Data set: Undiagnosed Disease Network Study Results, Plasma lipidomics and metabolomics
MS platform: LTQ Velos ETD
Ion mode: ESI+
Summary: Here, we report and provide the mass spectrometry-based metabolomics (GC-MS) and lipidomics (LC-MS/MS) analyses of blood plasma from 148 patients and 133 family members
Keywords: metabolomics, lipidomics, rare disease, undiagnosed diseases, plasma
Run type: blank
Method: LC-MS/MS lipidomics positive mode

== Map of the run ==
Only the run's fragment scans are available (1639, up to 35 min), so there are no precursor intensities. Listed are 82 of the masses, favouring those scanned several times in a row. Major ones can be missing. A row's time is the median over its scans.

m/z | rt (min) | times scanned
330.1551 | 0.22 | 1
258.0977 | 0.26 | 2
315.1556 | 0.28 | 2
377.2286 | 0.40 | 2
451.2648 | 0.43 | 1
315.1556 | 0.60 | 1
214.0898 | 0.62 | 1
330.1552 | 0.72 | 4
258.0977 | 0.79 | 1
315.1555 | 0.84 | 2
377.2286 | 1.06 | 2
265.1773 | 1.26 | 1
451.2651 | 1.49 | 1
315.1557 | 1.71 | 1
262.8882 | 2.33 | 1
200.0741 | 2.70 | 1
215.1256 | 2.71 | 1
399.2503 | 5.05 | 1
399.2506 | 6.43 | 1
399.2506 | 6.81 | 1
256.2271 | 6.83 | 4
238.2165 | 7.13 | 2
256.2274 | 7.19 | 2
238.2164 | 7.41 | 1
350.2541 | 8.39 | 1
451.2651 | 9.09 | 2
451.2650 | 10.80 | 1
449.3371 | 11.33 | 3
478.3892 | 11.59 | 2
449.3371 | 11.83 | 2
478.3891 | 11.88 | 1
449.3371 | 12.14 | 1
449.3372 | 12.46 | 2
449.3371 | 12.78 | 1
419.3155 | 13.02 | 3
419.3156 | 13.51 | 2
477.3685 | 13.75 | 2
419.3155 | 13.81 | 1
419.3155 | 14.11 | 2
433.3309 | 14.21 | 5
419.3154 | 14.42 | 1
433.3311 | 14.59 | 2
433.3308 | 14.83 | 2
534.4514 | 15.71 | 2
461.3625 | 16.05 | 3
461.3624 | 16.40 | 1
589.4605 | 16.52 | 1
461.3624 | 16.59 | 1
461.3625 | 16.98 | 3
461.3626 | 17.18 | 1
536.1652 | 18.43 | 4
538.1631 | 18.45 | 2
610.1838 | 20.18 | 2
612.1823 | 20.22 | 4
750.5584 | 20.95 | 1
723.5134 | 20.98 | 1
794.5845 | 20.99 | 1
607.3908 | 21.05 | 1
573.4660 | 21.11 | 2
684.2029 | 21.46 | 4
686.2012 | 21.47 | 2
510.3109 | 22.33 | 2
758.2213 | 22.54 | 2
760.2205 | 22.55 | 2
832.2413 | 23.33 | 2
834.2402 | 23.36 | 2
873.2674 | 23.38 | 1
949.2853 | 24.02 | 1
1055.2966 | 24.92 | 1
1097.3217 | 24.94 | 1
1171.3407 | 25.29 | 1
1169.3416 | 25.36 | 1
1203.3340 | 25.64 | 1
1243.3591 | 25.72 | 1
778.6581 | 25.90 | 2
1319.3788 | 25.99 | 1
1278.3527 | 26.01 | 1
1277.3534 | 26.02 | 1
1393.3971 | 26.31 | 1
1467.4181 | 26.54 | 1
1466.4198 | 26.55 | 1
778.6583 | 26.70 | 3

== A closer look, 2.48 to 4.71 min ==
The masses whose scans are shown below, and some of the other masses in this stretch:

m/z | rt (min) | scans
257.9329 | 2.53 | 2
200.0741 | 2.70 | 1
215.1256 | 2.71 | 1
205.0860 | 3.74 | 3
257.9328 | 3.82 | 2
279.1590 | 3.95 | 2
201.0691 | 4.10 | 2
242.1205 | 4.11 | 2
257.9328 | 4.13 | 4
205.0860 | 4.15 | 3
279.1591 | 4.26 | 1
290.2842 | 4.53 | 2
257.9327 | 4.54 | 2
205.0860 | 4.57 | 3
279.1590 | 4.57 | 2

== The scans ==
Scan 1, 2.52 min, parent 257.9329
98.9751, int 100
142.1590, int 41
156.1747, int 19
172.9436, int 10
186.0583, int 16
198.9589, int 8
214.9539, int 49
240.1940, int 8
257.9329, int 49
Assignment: No confident match or formula.

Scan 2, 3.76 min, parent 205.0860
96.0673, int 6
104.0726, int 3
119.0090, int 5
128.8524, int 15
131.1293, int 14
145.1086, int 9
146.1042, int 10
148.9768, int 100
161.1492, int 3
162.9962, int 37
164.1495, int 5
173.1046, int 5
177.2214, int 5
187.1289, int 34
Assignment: Tentative composition C12H13O3+. This scan alone may not settle the call. Some main peaks are unassigned, so the spectrum may be mixed.

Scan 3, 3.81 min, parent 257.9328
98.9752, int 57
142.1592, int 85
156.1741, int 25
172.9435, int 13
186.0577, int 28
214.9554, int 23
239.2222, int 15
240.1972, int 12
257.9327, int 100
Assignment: Unknown.

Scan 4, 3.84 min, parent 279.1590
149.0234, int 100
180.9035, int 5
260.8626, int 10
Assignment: Likely formula C16H22O4 ([M+H]+, ion C16H23O4+). Likely class: Benzene and substituted derivatives.
Assigned peaks: 149.0234 C8H5O3+ loss of C8H18O

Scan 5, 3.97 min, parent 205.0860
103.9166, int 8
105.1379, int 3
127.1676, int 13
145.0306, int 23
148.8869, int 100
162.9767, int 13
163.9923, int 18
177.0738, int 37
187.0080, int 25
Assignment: Tentative composition C12H13O3+. This scan alone may not settle the call. Some main peaks are unassigned, so the spectrum may be mixed.

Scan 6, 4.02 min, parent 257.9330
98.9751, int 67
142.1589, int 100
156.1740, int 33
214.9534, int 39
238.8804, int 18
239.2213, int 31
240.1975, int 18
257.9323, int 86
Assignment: No annotation.

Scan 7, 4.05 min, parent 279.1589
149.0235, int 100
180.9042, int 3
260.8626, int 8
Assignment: Likely formula C16H22O4 ([M+H]+, ion C16H23O4+). Likely class: Benzene and substituted derivatives.
Assigned peaks: 149.0235 C8H5O3+ loss of C8H18O

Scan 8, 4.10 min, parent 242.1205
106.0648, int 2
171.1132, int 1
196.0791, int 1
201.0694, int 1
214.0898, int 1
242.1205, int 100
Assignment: Tentative composition C12H20NO2S+. This spectrum alone may not be enough to confirm it.
Assigned peaks: 106.0648 C7H8N+ loss of C5H12O2S; 196.0791 C10H14NOS+ loss of C2H6O; 214.0898 C10H16NO2S+ loss of C2H4; 242.1205 C12H20NO2S+ precursor

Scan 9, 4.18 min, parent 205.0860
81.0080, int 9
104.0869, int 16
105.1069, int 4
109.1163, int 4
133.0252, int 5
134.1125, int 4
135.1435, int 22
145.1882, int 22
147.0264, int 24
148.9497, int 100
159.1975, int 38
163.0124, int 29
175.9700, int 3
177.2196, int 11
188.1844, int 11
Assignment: Tentative composition C12H13O3+. This scan alone may not settle the call. Some main peaks are unassigned, so the spectrum may be mixed.

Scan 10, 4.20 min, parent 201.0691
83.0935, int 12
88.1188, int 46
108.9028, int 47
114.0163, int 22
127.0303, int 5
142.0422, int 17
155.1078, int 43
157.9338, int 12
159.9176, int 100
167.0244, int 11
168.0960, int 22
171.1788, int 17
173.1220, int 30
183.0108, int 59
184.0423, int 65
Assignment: Precursor loses NH3 to 184.0423.

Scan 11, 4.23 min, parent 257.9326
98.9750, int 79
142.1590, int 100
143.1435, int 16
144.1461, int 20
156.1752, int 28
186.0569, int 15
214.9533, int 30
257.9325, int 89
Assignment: Unassigned.

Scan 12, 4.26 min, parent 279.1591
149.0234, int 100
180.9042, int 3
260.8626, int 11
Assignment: Likely formula C16H22O4 ([M+H]+, ion C16H23O4+).
Assigned peaks: 149.0234 C8H5O3+ loss of C8H18O

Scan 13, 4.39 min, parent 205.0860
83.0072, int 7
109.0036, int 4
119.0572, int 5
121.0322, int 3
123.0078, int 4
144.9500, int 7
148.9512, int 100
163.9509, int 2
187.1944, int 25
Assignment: Tentative composition C12H13O3+. This scan alone may not settle the call. Some main peaks are unassigned, so the spectrum may be mixed.

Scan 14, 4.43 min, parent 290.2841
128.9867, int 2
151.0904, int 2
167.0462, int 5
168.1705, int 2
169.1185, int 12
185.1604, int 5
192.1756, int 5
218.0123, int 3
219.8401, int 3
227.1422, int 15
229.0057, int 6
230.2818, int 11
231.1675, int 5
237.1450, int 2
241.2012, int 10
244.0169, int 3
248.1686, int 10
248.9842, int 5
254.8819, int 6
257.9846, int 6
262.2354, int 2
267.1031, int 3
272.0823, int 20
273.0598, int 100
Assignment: Tentative composition C20H36N+. Some main peaks are unassigned, so the spectrum may be mixed.

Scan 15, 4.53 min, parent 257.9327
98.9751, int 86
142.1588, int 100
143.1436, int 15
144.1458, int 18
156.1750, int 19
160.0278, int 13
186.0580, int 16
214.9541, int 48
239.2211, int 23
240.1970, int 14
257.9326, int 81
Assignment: No annotation.

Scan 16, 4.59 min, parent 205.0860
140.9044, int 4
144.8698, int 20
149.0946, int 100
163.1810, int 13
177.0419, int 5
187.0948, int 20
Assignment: Tentative composition C12H13O3+. This scan alone may not settle the call. Some main peaks are unassigned, so the spectrum may be mixed.

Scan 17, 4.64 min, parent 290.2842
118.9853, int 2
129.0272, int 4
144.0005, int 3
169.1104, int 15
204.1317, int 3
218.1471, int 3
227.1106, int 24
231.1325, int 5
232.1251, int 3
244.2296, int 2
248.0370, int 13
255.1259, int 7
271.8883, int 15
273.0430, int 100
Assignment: Tentative composition C20H36N+. Some main peaks are unassigned, so the spectrum may be mixed.

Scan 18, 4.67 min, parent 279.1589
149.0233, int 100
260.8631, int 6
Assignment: Likely formula C16H22O4 ([M+H]+, ion C16H23O4+).
Possible structures for C16H22O4 [M+H]+ (probability): Octyl hydrogen phthalate, CCCCCCCCOC(=O)c1ccccc1C(=O)O (0.25); Diisobutyl phthalate, CC(C)COC(=O)c1ccccc1C(=O)OCC(C)C (0.06); Dibutyl phthalate, CCCCOC(=O)c1ccccc1C(=O)OCCCC (0.06); other (0.63)
Assigned peaks: 149.0233 C8H5O3+ loss of C8H18O

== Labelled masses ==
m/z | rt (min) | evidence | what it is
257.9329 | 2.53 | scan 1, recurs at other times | unknown (perhaps background, or a peak's tail)
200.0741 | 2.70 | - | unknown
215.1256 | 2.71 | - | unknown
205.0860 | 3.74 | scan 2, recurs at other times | tentatively C12H13O3+ (the spectrum may be mixed) (perhaps background, or a peak's tail)
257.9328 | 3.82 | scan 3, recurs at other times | unknown (perhaps background, or a peak's tail)
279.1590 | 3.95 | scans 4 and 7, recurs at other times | probably C16H22O4 [M+H]+ (perhaps background, or a peak's tail)
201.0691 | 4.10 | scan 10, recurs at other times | unknown (perhaps background, or a peak's tail)
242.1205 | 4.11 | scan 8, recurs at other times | tentatively C12H20NO2S+ (perhaps background, or a peak's tail)
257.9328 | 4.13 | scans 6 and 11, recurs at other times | unknown (perhaps background, or a peak's tail)
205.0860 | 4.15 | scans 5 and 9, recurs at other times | tentatively C12H13O3+ (the spectrum may be mixed) (perhaps background, or a peak's tail)
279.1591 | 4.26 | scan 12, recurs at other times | probably C16H22O4 [M+H]+ (perhaps background, or a peak's tail)
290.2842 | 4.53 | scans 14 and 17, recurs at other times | tentatively C20H36N+ (the spectrum may be mixed) (perhaps background, or a peak's tail)
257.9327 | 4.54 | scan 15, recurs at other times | unknown (perhaps background, or a peak's tail)
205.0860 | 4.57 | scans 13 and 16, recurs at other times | tentatively C12H13O3+ (the spectrum may be mixed) (perhaps background, or a peak's tail)
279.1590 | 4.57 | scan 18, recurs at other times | probably C16H22O4 [M+H]+ (perhaps background, or a peak's tail)